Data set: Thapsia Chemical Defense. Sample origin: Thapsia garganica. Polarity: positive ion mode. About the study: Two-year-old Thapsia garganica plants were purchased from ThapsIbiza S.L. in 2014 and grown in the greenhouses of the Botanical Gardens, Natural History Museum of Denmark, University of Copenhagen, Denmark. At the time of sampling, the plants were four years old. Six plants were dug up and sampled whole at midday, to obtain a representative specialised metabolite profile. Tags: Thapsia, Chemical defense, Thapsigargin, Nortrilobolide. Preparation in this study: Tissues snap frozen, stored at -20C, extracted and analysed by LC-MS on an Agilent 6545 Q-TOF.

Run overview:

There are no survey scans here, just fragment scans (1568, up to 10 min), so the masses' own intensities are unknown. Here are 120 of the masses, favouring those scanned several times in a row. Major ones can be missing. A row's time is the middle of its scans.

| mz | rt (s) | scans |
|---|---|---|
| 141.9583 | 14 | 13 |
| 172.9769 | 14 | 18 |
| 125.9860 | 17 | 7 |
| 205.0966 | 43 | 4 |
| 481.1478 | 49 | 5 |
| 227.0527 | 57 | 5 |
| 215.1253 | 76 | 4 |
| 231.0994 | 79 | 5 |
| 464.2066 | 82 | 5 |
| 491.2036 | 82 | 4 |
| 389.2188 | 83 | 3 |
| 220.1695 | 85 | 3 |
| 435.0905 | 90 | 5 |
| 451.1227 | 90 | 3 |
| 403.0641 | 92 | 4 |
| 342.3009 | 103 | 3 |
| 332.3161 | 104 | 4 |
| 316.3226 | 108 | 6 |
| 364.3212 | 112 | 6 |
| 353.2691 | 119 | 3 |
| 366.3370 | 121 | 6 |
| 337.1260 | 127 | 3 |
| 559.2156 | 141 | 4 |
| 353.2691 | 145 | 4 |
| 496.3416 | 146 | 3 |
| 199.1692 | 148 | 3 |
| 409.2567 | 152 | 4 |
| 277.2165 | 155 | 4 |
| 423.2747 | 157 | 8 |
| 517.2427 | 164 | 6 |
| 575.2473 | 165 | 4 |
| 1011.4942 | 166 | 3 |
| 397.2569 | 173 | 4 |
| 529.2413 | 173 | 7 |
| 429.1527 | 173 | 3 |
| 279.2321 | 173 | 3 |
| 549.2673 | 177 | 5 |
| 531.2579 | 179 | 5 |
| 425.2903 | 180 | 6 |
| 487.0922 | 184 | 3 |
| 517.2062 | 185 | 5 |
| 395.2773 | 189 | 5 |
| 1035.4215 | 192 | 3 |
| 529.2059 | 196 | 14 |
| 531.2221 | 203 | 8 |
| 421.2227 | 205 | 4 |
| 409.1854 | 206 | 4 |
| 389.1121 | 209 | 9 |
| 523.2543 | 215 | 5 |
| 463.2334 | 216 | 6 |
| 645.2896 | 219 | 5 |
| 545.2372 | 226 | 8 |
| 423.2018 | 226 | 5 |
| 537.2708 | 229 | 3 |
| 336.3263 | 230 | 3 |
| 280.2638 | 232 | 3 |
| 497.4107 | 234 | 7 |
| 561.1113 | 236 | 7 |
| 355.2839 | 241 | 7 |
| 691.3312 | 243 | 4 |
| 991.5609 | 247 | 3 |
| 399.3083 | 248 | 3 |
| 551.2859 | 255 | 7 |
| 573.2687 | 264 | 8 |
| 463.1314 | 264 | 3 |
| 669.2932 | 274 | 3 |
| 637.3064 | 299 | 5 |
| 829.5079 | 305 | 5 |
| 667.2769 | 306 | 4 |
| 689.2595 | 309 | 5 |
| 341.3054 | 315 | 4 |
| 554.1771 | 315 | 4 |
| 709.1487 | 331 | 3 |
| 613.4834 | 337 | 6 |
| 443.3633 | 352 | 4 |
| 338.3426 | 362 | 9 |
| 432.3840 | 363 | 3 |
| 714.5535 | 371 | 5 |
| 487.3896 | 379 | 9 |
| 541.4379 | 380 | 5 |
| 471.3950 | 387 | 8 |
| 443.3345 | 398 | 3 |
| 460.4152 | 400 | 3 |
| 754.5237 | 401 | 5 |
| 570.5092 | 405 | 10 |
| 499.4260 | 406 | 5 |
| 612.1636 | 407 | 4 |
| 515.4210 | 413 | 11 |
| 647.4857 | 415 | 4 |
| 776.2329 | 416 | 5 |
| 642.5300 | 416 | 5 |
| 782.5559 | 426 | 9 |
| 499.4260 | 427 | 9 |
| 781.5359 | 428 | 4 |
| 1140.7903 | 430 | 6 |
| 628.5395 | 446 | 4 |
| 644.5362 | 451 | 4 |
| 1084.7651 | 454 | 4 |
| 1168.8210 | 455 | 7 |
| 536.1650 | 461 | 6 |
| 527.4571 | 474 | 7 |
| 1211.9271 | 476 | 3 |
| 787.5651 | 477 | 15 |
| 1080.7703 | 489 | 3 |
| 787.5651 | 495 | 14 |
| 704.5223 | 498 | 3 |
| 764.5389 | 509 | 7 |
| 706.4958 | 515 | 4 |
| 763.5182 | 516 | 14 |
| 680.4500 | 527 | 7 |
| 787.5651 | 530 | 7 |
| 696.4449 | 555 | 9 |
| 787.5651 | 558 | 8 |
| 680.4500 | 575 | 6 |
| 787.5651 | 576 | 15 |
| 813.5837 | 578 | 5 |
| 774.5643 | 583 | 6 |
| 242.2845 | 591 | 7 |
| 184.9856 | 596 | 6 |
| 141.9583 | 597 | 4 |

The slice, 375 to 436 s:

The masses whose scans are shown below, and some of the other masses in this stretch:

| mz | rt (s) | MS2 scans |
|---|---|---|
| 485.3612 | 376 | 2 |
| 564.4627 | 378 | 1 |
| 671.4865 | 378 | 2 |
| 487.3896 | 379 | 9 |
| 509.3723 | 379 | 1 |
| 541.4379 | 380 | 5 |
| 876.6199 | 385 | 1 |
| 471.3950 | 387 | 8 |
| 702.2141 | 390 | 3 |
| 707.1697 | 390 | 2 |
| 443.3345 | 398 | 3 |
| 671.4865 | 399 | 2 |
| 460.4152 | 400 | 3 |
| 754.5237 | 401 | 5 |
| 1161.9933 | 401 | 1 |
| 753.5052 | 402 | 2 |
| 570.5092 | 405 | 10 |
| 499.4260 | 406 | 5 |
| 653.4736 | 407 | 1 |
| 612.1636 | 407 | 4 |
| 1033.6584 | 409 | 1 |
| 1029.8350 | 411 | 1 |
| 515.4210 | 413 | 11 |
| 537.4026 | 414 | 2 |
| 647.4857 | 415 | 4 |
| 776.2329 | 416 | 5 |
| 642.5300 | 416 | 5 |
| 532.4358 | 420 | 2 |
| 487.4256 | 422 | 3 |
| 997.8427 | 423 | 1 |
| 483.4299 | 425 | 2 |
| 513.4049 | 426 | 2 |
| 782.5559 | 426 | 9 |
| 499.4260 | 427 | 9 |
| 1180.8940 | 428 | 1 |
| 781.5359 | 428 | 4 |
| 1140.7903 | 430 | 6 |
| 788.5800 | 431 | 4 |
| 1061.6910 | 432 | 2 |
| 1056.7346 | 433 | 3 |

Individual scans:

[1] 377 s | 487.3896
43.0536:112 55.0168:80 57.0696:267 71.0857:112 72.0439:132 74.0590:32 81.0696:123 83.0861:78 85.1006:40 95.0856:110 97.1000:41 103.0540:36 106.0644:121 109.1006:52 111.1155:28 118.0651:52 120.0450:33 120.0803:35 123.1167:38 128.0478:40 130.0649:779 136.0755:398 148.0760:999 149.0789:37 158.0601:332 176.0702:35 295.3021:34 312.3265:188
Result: C30H51N2O3+; most likely C30H50N2O3 as [M+H]+. No structure assigned.
Possible structures for C30H50N2O3 [M+H]+ (probability): CCCCCCCCCCCCCCCCCCCC(=O)NCCC(=O)c1ccccc1NC=O (in silico) (15%) | none of these (85%)
Annotated peaks: m/z 43.0536 C3H7+ | m/z 55.0168 C3H3O+ | m/z 57.0696 C4H9+ | m/z 71.0857 C5H11+ | m/z 72.0439 C3H6NO+ | m/z 81.0696 C6H9+ | m/z 83.0861 C6H11+ | m/z 95.0856 C7H11+ | m/z 97.1000 C7H13+ | m/z 106.0644 C7H8N+ | m/z 109.1006 C8H13+ | m/z 118.0651 C8H8N+ | m/z 130.0649 C9H8N+ | m/z 136.0755 C8H10NO+ | m/z 148.0760 C9H10NO+ | m/z 158.0601 C10H8NO+ | m/z 312.3265 C20H42NO+

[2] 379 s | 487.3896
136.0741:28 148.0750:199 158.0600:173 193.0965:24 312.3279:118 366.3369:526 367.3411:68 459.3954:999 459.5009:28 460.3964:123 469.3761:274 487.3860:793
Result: C30H51N2O3+; most likely C30H50N2O3 as [M+H]+. No structure assigned.

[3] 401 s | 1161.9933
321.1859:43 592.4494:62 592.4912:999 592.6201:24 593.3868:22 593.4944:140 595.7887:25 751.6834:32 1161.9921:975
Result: The ion is C68H134N2NaO10+. This ion alone may not settle the call. Some main peaks are unassigned, so the spectrum may be mixed.

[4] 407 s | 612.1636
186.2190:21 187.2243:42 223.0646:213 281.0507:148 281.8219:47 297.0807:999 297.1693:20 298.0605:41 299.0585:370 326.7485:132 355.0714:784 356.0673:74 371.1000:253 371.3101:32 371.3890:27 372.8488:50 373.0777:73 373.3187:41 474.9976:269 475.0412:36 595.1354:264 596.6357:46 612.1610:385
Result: Losses from the precursor: NH3 to 595.1354. Ranked ion formulas (unconfirmed): C32H26N3O10+ 0.09. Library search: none.

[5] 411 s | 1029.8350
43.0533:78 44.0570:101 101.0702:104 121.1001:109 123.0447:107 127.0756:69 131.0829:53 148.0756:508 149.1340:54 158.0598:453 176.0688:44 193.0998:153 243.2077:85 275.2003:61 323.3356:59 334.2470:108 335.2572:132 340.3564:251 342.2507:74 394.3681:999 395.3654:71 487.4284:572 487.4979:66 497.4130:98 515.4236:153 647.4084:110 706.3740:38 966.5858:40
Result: C64H109N4O6+; most likely C32H54N2O3 as [2M+H]+. No structure assigned. This ion alone may not settle the call.
Annotated peaks: m/z 43.0533 C3H7+ | m/z 101.0702 C4H9N2O+ | m/z 121.1001 C9H13+ | m/z 123.0447 C7H7O2+ | m/z 127.0756 C7H11O2+ | m/z 148.0756 C9H10NO+ | m/z 158.0598 C10H8NO+ | m/z 275.2003 C18H27O2+ | m/z 335.2572 C21H35O3+ | m/z 340.3564 C22H46NO+ | m/z 394.3681 C25H48NO2+ | m/z 395.3654 C29H47+ | m/z 487.4284 C36H55+ | m/z 487.4979 C33H63N2+ | m/z 497.4130 C37H53+ | m/z 515.4236 C37H55O+

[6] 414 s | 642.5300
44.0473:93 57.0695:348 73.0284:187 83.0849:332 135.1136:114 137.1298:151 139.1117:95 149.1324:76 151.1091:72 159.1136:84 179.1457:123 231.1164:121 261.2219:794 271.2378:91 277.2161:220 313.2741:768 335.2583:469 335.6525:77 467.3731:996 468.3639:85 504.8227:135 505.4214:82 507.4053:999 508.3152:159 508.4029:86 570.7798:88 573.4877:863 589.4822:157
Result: Ion formula probably C37H72NO7+.
Annotated peaks: m/z 57.0695 C4H9+ | m/z 73.0284 C3H5O2+ | m/z 83.0849 C6H11+ | m/z 139.1117 C9H15O+ | m/z 149.1324 C11H17+ | m/z 231.1164 C18H15+ | m/z 277.2161 C18H29O2+ | m/z 313.2741 C19H37O3+ | m/z 335.2583 C21H35O3+ | m/z 467.3731 C28H51O5+ | m/z 589.4822 C37H65O5+ (2 H2O + NH3 lost)

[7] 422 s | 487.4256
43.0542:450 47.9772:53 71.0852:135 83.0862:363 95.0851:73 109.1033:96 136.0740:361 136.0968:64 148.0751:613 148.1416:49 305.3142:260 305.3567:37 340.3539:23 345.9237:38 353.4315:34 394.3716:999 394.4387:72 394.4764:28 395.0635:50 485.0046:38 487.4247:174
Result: Small ions: 136.0968 C5H14NO3+, 95.0851 C7H11+, 71.0852 C5H11+, 43.0542 C3H7+. No confident formula. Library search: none.

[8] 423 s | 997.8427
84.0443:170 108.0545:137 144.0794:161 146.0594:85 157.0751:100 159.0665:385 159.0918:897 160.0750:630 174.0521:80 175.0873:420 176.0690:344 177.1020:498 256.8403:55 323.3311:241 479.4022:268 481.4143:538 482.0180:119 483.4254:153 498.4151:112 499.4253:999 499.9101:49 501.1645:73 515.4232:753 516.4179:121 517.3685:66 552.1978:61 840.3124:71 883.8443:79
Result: Possibly a dimer of the ion at 499.4253. Small ions: 159.0918 C10H11N2+, 159.0665 C8H7N4+, 84.0443 C4H6NO+. Commonly read as 159.0918 (tryptophan immonium), 84.0443 (glutamate or glutamine fragment), though other structures fit. No confident formula. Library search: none.

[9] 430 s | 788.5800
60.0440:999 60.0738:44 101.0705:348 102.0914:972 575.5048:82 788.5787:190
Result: Small ions: 102.0914 C5H12NO+, 101.0705 C4H9N2O+, 60.0440 C2H6NO+. No confident formula. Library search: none.

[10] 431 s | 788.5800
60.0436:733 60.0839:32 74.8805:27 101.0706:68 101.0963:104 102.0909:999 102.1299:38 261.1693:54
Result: Small ions: 102.0909 C5H12NO+, 101.0963 C6H13O+, 101.0706 C4H9N2O+. No confident formula. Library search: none.

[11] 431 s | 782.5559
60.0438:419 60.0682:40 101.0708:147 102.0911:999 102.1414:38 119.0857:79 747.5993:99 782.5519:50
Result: Small ions: 119.0857 C9H11+, 102.0911 C5H12NO+, 101.0708 C4H9N2O+, 60.0438 C2H6NO+. No confident formula. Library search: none.

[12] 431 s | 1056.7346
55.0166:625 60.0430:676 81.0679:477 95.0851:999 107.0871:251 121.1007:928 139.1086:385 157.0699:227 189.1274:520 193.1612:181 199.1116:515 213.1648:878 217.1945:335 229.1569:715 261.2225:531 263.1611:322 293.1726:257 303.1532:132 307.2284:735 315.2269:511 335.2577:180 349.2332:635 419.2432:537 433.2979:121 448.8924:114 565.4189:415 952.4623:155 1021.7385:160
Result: Small ions: 121.1007 C9H13+, 95.0851 C7H11+. No confident formula. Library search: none.

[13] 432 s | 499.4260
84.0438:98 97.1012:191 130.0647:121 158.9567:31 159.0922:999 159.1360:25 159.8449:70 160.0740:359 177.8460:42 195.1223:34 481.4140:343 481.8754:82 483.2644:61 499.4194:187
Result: Likely N-behenoyl-5-hydroxytryptamide, CCCCCCCCCCCCCCCCCCCCCC(=O)NCCc1c[nH]c2ccc(O)cc12 or a close isomer (C32H54N2O2, [M+H]+).
Possible structures for C32H54N2O2 [M+H]+ (probability): N-behenoyl-5-hydroxytryptamide, CCCCCCCCCCCCCCCCCCCCCC(=O)NCCc1c[nH]c2ccc(O)cc12 (31%) | none of these (69%)
Annotated peaks: m/z 84.0438 C4H6NO+ | m/z 97.1012 C7H13+ | m/z 130.0647 C9H8N+ | m/z 159.0922 C10H11N2+ | m/z 481.4140 C32H53N2O+ (H2O lost) | m/z 499.4194 C32H55N2O2+ precursor

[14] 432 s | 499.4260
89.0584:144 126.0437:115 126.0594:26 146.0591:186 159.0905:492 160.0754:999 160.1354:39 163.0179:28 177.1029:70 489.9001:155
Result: [M+H]+ of C32H54N2O2; a weak lead is N-behenoyl-5-hydroxytryptamide, CCCCCCCCCCCCCCCCCCCCCC(=O)NCCc1c[nH]c2ccc(O)cc12 or something close to it. Likely class: Indoles and derivatives.
Possible structures for C32H54N2O2 [M+H]+ (probability): N-behenoyl-5-hydroxytryptamide, CCCCCCCCCCCCCCCCCCCCCC(=O)NCCc1c[nH]c2ccc(O)cc12 (17%) | none of these (83%)
Annotated peaks: m/z 146.0591 C9H8NO+ | m/z 159.0905 C10H11N2+ | m/z 160.0754 C10H10NO+ | m/z 177.1029 C10H13N2O+

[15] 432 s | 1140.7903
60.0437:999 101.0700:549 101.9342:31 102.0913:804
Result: Small ions: 102.0913 C5H12NO+, 60.0437 C2H6NO+. No confident formula. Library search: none.

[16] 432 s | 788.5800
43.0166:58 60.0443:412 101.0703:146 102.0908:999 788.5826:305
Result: Small ions: 102.0908 C5H12NO+, 101.0703 C4H9N2O+, 60.0443 C2H6NO+. No confident formula. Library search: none.

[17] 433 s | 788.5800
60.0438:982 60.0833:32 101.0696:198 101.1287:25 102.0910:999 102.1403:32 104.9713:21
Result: Small ions: 102.0910 C5H12NO+, 60.0438 C2H6NO+. No confident formula. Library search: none.

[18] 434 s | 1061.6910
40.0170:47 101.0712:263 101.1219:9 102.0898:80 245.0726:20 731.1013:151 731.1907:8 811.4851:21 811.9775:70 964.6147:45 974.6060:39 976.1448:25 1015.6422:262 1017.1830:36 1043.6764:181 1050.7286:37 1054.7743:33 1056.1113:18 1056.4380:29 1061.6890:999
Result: Losses from the precursor: H2O to 1043.6764. Small ions: 101.0712 C4H9N2O+. No confident formula. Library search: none.

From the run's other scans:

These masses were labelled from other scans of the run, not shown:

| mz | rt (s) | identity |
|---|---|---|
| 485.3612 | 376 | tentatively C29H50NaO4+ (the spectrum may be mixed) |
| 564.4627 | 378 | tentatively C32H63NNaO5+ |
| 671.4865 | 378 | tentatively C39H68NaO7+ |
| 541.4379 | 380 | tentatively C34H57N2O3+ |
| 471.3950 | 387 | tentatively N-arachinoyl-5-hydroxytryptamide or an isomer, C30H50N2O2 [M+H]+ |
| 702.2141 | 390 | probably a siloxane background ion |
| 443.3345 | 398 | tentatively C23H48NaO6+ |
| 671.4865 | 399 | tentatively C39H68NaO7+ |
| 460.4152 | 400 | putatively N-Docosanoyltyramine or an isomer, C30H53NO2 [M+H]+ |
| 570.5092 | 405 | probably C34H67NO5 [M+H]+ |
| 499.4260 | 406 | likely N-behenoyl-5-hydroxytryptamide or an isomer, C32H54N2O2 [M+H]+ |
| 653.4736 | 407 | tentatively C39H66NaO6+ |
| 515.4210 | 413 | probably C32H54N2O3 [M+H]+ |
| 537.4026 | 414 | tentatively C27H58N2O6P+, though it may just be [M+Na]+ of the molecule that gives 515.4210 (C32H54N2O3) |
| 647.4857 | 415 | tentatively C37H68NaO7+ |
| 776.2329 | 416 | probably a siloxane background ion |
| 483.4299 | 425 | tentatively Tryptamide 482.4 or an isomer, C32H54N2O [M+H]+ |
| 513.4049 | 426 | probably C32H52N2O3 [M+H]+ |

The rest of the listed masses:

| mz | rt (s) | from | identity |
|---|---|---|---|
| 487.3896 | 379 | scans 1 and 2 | probably C30H50N2O3 [M+H]+ |
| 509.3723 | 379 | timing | probably [M+Na]+ of the molecule that gives 487.3896 (C30H50N2O3) |
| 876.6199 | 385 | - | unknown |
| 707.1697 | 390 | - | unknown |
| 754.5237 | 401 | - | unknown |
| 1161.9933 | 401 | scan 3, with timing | probably [2M+Na]+ of the molecule that gives 570.5092 (C34H67NO5) |
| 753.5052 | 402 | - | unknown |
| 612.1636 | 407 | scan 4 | unknown |
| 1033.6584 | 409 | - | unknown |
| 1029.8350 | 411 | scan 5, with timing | probably [2M+H]+ of the molecule that gives 515.4210 (C32H54N2O3) |
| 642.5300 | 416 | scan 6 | tentatively C37H72NO7+ |
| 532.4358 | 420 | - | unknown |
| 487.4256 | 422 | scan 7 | unknown |
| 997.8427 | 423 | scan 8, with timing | probably [2M+H]+ of the molecule that gives 499.4260 (likely N-behenoyl-5-hydroxytryptamide or an isomer) |
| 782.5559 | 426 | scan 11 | unknown |
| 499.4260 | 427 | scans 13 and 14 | likely N-behenoyl-5-hydroxytryptamide or an isomer, C32H54N2O2 [M+H]+ |
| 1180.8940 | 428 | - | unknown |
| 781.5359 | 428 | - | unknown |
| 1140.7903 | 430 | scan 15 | unknown |
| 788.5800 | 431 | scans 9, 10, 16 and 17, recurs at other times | unknown (perhaps background, or a peak's tail) |
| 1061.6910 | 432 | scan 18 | unknown |
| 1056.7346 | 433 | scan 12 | unknown |

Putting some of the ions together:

- At 379 s, 2 masses probably come from one molecule, C30H50N2O3: 487.3896 [M+H]+ and 509.3723 [M+Na]+.
- At 405 s, 2 masses probably come from one molecule, C34H67NO5: 570.5092 [M+H]+ and 1161.9933 [2M+Na]+.
- At 413 s, 2 masses probably come from one molecule, C32H54N2O3: 515.4210 [M+H]+ and 1029.8350 [2M+H]+.
- At 427 s, 2 masses probably come from one molecule, likely N-behenoyl-5-hydroxytryptamide or an isomer (C32H54N2O2): 499.4260 [M+H]+ and 997.8427 [2M+H]+.